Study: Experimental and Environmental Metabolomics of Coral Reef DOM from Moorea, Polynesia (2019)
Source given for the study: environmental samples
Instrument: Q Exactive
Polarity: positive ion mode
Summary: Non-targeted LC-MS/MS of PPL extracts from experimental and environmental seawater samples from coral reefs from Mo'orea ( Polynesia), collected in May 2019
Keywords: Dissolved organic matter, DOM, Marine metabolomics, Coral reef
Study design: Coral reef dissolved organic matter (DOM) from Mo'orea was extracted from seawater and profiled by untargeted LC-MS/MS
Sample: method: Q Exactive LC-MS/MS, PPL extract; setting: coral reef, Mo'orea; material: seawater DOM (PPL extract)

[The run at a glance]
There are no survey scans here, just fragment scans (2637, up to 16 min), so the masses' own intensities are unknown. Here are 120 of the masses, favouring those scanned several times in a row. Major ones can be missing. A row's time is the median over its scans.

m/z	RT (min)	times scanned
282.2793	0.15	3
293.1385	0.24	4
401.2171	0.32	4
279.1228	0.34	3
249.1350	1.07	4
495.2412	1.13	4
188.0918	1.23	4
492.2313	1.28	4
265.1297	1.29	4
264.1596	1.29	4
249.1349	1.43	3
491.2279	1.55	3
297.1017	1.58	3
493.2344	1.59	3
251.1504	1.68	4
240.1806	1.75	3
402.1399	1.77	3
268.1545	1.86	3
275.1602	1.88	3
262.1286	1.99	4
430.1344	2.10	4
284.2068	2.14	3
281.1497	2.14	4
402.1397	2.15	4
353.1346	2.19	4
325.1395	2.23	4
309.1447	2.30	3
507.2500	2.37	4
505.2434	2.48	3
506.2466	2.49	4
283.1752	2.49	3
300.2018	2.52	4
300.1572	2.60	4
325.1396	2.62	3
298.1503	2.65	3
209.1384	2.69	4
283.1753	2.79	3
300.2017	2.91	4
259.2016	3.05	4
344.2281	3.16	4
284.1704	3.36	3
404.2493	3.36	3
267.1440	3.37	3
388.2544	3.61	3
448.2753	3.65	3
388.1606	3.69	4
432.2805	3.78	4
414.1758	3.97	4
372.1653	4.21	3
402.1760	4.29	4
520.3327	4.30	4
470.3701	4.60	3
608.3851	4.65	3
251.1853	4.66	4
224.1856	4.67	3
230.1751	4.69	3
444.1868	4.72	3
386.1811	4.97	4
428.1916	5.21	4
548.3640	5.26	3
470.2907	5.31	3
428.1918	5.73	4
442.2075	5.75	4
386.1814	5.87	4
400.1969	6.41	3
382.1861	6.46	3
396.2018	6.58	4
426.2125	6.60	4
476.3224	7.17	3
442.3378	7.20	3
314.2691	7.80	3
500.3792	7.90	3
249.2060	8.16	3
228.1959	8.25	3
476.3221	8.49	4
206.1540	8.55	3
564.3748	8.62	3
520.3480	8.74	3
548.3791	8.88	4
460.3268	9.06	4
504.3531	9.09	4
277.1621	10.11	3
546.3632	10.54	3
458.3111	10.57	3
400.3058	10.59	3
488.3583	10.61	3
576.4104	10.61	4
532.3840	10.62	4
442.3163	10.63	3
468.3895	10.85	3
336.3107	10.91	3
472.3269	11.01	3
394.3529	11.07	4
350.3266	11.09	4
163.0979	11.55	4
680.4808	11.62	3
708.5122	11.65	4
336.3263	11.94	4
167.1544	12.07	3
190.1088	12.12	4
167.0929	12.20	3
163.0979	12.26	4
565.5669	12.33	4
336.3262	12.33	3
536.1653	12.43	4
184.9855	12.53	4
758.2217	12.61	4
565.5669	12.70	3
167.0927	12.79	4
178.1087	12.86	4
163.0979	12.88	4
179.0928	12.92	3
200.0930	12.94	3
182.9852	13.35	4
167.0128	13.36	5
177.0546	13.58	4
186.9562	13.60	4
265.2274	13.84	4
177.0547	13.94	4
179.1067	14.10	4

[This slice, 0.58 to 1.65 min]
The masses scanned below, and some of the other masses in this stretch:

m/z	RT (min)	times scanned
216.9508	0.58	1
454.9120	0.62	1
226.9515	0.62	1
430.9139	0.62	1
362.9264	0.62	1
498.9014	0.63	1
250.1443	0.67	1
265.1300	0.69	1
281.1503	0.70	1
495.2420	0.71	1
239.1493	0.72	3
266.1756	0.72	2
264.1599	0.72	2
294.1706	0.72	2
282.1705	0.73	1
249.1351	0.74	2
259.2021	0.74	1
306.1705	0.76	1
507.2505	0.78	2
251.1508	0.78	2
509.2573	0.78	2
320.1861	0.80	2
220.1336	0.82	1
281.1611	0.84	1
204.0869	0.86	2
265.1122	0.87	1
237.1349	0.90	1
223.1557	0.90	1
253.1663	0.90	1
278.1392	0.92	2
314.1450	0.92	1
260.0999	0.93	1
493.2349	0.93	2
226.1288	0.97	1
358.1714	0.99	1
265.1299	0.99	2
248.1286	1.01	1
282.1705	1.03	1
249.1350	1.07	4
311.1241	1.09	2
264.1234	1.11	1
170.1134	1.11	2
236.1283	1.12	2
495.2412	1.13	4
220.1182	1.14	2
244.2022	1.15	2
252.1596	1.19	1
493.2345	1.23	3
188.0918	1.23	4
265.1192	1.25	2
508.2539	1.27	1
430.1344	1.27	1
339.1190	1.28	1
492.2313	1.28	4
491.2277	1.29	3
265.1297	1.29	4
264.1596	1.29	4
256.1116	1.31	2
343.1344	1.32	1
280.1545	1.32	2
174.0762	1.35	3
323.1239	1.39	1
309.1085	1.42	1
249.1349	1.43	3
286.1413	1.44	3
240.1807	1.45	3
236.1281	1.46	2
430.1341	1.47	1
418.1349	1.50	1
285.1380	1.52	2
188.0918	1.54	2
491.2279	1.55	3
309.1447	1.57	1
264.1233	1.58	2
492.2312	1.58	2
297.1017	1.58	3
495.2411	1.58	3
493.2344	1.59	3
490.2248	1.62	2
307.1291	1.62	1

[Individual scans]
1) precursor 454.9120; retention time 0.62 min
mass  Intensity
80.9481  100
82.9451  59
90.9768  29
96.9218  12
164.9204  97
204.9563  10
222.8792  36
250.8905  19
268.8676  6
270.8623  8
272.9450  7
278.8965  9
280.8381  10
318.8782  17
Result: Likely inorganic or metal-containing ion. (p = 0.80)

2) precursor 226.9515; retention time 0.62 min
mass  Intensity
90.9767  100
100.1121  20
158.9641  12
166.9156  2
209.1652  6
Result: Likely salt cluster ion. (p = 0.80)

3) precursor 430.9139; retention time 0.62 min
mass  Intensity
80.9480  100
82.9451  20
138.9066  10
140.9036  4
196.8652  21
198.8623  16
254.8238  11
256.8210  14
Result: Likely salt cluster ion. (p = 0.80)

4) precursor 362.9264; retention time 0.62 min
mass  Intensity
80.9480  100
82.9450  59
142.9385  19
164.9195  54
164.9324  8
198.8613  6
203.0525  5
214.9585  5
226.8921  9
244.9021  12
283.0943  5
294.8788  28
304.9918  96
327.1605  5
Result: Likely salt cluster ion. (p = 0.80)

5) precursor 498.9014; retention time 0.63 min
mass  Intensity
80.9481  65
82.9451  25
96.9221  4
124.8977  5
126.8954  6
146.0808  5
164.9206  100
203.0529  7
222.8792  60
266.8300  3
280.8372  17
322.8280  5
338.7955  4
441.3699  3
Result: Likely salt cluster ion. (p = 0.80)

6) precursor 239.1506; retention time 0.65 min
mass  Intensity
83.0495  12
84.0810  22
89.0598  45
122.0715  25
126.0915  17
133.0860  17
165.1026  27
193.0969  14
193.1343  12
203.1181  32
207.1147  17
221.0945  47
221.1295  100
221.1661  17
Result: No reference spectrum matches. No formula scored well. By mass alone: 165.1026 C9H13N2O+, 133.0860 C6H13O3+, 126.0915 C7H12NO+, 122.0715 C6H8N3+, 89.0598 C4H9O2+, 84.0810 C5H10N+.

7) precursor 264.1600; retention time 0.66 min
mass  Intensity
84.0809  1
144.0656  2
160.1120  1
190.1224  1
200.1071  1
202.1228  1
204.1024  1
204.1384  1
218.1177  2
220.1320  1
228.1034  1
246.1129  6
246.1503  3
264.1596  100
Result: Ion formula C15H22NO3+; adduct and structure open.

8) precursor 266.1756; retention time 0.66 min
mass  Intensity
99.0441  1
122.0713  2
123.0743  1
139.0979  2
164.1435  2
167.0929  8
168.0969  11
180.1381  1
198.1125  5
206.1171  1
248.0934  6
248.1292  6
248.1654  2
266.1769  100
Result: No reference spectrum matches. No formula scored well. Neutral losses: H2O to 248.1654, C5H8 to 198.1125. By mass alone: 164.1435 C11H18N+, 99.0441 C5H7O2+.

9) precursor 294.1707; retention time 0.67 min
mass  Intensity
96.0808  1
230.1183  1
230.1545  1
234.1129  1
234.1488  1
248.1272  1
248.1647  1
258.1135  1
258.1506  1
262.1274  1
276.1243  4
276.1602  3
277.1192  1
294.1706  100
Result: Ion formula C16H24NO4+; adduct and structure open. (p = 0.96).
Peak assignments:
294.1706 = C16H24NO4+ precursor
276.1602 = C16H22NO3+ loss of H2O
248.1647 = C15H22NO2+ loss of CH2O2
234.1488 = C14H20NO2+ loss of C2H4O2
234.1129 = C13H16NO3+ loss of C3H8O
230.1545 = C15H20NO+ loss of CH2O2 + H2O
230.1183 = C14H16NO2+
96.0808 = C6H10N+ loss of C10H14O4

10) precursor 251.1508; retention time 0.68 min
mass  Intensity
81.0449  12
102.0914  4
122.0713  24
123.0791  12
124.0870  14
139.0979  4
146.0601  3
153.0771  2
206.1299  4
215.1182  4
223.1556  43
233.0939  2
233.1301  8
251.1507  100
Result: Likely formula C12H18N4O2 ([M+H]+, ion C12H19N4O2+). (p = 0.76). Likely class: Diazines.
Peak assignments:
251.1507 = C12H19N4O2+ precursor
223.1556 = C11H19N4O+ loss of CO
206.1299 = C11H16N3O+ loss of CH3NO
153.0771 = C6H9N4O+ loss of C6H10O
146.0601 = C9H8NO+ loss of C3H11N3O
139.0979 = C6H11N4+ loss of C6H8O2
124.0870 = C6H10N3+ loss of C6H9NO2
123.0791 = C6H9N3+•
122.0713 = C6H8N3+ loss of C6H11NO2
102.0914 = C5H12NO+ loss of C7H7N3O
81.0449 = C4H5N2+ loss of C8H14N2O2
Candidates for C12H18N4O2 [M+H]+, with the chance of each:
0.15 CC(=CCCO)N(C=O)Cc1cnc(C)nc1N
0.06 CCC(=O)C(C)N(C=O)Cc1cnc(C)nc1N (in silico)
0.79 something else

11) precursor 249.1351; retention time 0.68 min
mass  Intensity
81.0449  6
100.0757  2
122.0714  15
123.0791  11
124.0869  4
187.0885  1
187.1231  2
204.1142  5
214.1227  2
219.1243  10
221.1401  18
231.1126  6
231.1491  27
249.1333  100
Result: Ion formula probably C12H17N4O2+. (p = 0.78).
Peak assignments:
249.1333 = C12H17N4O2+ precursor
219.1243 = C11H15N4O+ loss of CH2O
204.1142 = C11H14N3O+ loss of CH3NO
124.0869 = C6H10N3+ loss of C6H7NO2
123.0791 = C6H9N3+•
122.0714 = C6H8N3+ loss of C6H9NO2
100.0757 = C5H10NO+ loss of C7H7N3O
81.0449 = C4H5N2+ loss of C8H12N2O2

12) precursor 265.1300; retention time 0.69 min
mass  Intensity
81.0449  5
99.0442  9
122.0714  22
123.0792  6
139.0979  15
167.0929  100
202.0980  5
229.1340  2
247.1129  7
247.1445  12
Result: Likely formula C12H16N4O3 ([M+H]+, ion C12H17N4O3+). (p = 0.75).
Peak assignments:
202.0980 = C11H12N3O+ loss of CH5NO2
167.0929 = C7H11N4O+ loss of C5H6O2
139.0979 = C6H11N4+ loss of C6H6O3
122.0714 = C6H8N3+ loss of C6H9NO3
99.0442 = C5H7O2+ loss of C7H10N4O
81.0449 = C4H5N2+ loss of C8H12N2O3

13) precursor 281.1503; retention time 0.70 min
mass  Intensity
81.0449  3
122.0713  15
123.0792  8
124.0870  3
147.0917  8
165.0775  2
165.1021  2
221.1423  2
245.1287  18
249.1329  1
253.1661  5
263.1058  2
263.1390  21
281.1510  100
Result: Ion formula C14H21N2O4+; adduct and structure open. This scan alone may not settle the call. (p = 0.92).
Peak assignments:
281.1510 = C14H21N2O4+ precursor
263.1390 = C14H19N2O3+ loss of H2O
245.1287 = C14H17N2O2+ loss of 2 H2O
165.1021 = C9H13N2O+ loss of C5H8O3
147.0917 = C9H11N2+ loss of C5H10O4
81.0449 = C4H5N2+

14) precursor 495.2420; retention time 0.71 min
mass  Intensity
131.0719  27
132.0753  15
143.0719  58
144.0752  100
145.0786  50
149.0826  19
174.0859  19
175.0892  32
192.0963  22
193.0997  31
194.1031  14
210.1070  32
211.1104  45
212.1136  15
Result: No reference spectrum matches. No formula scored well. By mass alone: 149.0826 C7H9N4+.

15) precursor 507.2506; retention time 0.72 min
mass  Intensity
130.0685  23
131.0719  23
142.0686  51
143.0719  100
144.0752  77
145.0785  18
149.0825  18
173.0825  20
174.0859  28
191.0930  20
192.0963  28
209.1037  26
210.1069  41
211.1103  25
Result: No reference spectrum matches. No formula scored well. By mass alone: 173.0825 C9H9N4+, 149.0825 C7H9N4+.

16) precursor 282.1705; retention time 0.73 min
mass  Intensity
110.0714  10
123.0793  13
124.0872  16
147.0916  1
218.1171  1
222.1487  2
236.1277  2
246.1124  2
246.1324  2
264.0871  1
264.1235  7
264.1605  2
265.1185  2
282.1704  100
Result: Ion formula C15H24NO4+; adduct and structure open. This scan alone may not settle the call.

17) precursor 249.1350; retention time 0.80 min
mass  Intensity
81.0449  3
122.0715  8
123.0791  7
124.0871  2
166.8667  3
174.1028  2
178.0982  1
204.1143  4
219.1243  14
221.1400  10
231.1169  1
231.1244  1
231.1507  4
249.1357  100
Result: Ion formula probably C12H17N4O2+. (p = 0.78).
Peak assignments:
249.1357 = C12H17N4O2+ precursor
231.1244 = C12H15N4O+ loss of H2O
219.1243 = C11H15N4O+ loss of CH2O
178.0982 = C9H12N3O+ loss of C3H5NO
174.1028 = C10H12N3+ loss of C2H5NO2
124.0871 = C6H10N3+ loss of C6H7NO2
123.0791 = C6H9N3+•
122.0715 = C6H8N3+ loss of C6H9NO2
81.0449 = C4H5N2+ loss of C8H12N2O2

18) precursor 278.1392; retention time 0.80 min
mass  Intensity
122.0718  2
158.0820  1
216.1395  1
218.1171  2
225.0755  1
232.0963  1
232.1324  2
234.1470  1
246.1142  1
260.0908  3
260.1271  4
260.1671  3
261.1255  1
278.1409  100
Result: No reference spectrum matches. No formula scored well. Neutral losses: CH4O to 246.1142, C2H6O to 232.0963, C2H4O2 to 218.1171. By mass alone: 122.0718 C6H8N3+.

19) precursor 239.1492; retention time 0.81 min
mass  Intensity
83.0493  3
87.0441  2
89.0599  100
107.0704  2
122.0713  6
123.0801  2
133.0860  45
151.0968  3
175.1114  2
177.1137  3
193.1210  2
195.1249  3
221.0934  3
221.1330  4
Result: Likely pentaethylene glycol, OCCOCCOCCOCCOCCO (C10H22O6, [M+H]+). (p = 0.81). Likely class: Organooxygen compounds.
Peak assignments:
133.0860 = C6H13O3+ loss of C4H10O3
89.0599 = C4H9O2+ loss of C6H14O4
Candidates for C10H22O6 [M+H]+, with the chance of each:
0.81 pentaethylene glycol, OCCOCCOCCOCCOCCO
0.19 something else

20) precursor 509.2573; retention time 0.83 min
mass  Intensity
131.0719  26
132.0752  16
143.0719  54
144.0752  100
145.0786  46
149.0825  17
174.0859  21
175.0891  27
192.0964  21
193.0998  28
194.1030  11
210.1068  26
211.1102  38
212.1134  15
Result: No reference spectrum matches. No formula scored well. By mass alone: 149.0825 C7H9N4+.

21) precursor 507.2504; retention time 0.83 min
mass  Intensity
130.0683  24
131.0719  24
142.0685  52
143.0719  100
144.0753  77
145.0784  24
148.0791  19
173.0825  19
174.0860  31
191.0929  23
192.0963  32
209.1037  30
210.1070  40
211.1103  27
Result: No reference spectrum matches. No formula scored well. By mass alone: 173.0825 C9H9N4+.

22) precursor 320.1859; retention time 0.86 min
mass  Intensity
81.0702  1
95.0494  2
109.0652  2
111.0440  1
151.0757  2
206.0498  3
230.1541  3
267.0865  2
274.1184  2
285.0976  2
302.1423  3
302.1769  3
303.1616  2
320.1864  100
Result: Ion formula probably C18H26NO4+. (p = 0.82).
Peak assignments:
320.1864 = C18H26NO4+ precursor
230.1541 = C15H20NO+ loss of C3H6O3
151.0757 = C9H11O2+ loss of C9H15NO2
111.0440 = C6H7O2+
109.0652 = C7H9O+
95.0494 = C6H7O+
81.0702 = C6H9+

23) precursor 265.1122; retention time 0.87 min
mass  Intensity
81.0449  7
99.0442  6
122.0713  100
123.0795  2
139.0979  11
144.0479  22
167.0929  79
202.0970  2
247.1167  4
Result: Ion formula C12H17N4OS+; adduct and structure open. (p = 0.96).
Peak assignments:
167.0929 = C7H11N4O+ loss of C5H6S
144.0479 = C6H10NOS+ loss of C6H7N3
139.0979 = C6H11N4+ loss of C6H6OS
122.0713 = C6H8N3+ loss of C6H9NOS
81.0449 = C4H5N2+ loss of C8H12N2OS

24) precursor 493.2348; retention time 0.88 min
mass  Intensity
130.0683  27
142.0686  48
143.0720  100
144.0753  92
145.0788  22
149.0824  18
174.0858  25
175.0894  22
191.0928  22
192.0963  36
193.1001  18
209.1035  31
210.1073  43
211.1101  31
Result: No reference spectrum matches. No formula scored well. By mass alone: 149.0824 C7H9N4+.

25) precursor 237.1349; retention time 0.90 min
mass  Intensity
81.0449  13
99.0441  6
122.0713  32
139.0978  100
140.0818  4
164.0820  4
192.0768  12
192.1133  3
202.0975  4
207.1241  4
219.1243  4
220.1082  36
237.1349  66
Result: Ion formula probably C11H17N4O2+. Another ion of the same compound would help confirm this. (p = 0.70).
Peak assignments:
237.1349 = C11H17N4O2+ precursor
220.1082 = C11H14N3O2+ loss of NH3
219.1243 = C11H15N4O+ loss of H2O
202.0975 = C11H12N3O+ loss of H2O + NH3
192.0768 = C9H10N3O2+ loss of C2H7N
139.0978 = C6H11N4+ loss of C5H6O2
122.0713 = C6H8N3+ loss of C5H9NO2
99.0441 = C5H7O2+ loss of C6H10N4
81.0449 = C4H5N2+ loss of C7H12N2O2

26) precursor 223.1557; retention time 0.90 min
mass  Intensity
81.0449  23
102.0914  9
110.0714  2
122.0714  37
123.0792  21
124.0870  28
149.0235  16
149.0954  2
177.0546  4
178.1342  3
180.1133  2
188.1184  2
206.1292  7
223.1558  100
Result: Ion formula probably C11H19N4O+. (p = 0.71).
Peak assignments:
223.1558 = C11H19N4O+ precursor
206.1292 = C11H16N3O+ loss of NH3
188.1184 = C11H14N3+ loss of H2O + NH3
180.1133 = C9H14N3O+ loss of C2H5N
178.1342 = C10H16N3+ loss of CH3NO
124.0870 = C6H10N3+ loss of C5H9NO
123.0792 = C6H9N3+•
122.0714 = C6H8N3+ loss of C5H11NO
110.0714 = C5H8N3+ loss of C6H11NO
102.0914 = C5H12NO+ loss of C6H7N3
81.0449 = C4H5N2+ loss of C7H14N2O

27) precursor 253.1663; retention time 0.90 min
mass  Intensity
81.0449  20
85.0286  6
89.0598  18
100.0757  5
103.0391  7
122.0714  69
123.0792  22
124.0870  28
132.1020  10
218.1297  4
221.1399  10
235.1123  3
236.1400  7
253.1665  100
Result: Ion formula C12H21N4O2+; adduct and structure open. (p = 0.99).
Peak assignments:
253.1665 = C12H21N4O2+ precursor
236.1400 = C12H18N3O2+ loss of NH3
218.1297 = C12H16N3O+ loss of H2O + NH3
132.1020 = C6H14NO2+ loss of C6H7N3
124.0870 = C6H10N3+ loss of C6H11NO2
123.0792 = C6H9N3+•
122.0714 = C6H8N3+ loss of C6H13NO2
100.0757 = C5H10NO+ loss of C7H11N3O
85.0286 = C4H5O2+ loss of C8H16N4
81.0449 = C4H5N2+ loss of C8H16N2O2

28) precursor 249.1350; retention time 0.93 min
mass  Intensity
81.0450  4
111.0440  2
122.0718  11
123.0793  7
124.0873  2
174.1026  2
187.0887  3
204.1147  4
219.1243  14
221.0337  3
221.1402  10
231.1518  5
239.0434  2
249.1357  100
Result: Ion formula probably C12H17N4O2+. (p = 0.78).
Peak assignments:
249.1357 = C12H17N4O2+ precursor
219.1243 = C11H15N4O+ loss of CH2O
174.1026 = C10H12N3+ loss of C2H5NO2
124.0873 = C6H10N3+ loss of C6H7NO2
123.0793 = C6H9N3+•
122.0718 = C6H8N3+ loss of C6H9NO2
111.0440 = C6H7O2+ loss of C6H10N4
81.0450 = C4H5N2+ loss of C8H12N2O2

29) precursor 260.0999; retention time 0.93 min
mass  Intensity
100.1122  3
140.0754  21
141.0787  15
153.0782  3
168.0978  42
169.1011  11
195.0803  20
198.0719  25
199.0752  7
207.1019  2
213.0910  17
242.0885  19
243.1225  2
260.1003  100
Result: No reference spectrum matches. No formula scored well. Neutral losses: H2O to 242.0885.

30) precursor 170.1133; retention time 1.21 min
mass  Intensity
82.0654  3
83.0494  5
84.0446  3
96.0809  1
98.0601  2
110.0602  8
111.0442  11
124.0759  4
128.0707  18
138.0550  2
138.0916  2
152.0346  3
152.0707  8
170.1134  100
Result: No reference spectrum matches. No formula scored well.

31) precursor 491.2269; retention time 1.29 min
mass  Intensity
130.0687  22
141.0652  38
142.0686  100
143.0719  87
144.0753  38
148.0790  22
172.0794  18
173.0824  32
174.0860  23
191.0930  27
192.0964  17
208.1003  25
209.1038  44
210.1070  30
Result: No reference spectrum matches. No formula scored well. By mass alone: 173.0824 C9H9N4+.

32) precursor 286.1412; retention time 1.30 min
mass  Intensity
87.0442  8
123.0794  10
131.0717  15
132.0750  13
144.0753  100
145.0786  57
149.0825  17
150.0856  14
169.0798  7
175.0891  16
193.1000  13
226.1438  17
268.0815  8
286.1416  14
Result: Ion formula probably C15H21NNaO3+. Another ion of the same compound would help confirm this.

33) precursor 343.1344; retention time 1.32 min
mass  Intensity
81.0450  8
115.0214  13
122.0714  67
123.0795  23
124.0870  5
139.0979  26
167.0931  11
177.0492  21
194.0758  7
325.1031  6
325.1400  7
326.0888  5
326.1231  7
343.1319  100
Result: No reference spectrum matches. No formula scored well. By mass alone: 139.0979 C6H11N4+, 124.0870 C6H10N3+, 122.0714 C6H8N3+, 81.0450 C4H5N2+.

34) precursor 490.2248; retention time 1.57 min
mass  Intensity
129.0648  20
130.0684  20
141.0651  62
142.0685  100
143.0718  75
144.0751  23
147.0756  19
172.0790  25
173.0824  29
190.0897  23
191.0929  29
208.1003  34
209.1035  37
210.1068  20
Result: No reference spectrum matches. No formula scored well. By mass alone: 173.0824 C9H9N4+.

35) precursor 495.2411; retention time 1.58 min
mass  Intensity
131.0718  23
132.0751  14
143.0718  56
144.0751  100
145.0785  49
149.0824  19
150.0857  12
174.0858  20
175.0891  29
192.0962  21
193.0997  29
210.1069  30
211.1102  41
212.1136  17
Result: Ion formula probably C20H40NaO12+. Another ion of the same compound would help confirm this. Much of the strong signal is not assigned to this ion.

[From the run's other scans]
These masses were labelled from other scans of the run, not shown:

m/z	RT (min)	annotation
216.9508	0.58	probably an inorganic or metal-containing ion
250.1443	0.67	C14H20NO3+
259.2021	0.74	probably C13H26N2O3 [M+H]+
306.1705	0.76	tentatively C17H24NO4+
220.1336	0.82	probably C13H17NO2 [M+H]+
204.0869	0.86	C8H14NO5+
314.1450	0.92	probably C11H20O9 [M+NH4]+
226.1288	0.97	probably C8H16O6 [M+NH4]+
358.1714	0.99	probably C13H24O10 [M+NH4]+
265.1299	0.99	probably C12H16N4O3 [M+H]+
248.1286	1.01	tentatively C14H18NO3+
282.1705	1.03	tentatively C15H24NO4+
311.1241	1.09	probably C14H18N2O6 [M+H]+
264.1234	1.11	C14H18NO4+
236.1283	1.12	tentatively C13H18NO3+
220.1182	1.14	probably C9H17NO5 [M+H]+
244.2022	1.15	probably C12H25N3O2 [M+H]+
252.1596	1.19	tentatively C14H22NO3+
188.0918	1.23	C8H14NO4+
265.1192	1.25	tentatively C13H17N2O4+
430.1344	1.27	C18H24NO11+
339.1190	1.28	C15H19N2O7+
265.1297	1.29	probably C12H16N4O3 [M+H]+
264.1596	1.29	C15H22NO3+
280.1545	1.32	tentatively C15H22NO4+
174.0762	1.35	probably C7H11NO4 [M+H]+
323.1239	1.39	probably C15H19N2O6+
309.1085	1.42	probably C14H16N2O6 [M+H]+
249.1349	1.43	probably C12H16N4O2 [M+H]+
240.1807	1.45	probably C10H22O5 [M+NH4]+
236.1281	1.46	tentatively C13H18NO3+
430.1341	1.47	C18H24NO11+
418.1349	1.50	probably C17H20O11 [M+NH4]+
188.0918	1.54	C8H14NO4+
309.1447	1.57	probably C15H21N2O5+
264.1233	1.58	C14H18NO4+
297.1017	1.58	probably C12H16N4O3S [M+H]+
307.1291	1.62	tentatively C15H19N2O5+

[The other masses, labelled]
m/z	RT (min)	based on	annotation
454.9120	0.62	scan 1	probably an inorganic or metal-containing ion
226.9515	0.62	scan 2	probably a salt cluster ion
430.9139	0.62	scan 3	probably a salt cluster ion
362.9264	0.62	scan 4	probably a salt cluster ion
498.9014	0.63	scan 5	probably a salt cluster ion
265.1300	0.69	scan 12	probably C12H16N4O3 [M+H]+
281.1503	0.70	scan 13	probably C14H21N2O4+
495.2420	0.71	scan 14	unassigned
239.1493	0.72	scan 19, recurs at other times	likely pentaethylene glycol, C10H22O6 [M+H]+, usually a lab contaminant (perhaps background, or a peak's tail)
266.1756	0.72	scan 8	unassigned
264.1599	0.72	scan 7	probably C15H22NO3+
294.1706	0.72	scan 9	C16H24NO4+
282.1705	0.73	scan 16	probably C15H24NO4+
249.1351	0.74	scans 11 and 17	tentatively C12H17N4O2+
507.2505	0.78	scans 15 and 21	unassigned
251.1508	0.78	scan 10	probably C12H18N4O2 [M+H]+
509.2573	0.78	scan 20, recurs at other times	unassigned (perhaps background, or a peak's tail)
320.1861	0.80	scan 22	tentatively C18H26NO4+
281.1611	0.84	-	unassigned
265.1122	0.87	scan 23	C12H17N4OS+
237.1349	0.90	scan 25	tentatively C11H17N4O2+
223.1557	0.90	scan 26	tentatively C11H19N4O+
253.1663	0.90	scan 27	C12H21N4O2+
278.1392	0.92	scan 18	unassigned
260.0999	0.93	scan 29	unassigned
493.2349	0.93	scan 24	unassigned
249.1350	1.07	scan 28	tentatively C12H17N4O2+
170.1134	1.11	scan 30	unassigned
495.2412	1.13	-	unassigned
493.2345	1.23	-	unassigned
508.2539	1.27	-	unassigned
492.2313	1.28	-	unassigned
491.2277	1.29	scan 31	unassigned
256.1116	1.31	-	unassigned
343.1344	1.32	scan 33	unassigned
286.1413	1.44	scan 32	tentatively C15H21NNaO3+
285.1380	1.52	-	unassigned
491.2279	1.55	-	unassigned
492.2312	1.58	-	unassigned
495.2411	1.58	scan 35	tentatively C20H40NaO12+ (the spectrum may be mixed)
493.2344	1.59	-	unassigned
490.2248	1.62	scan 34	unassigned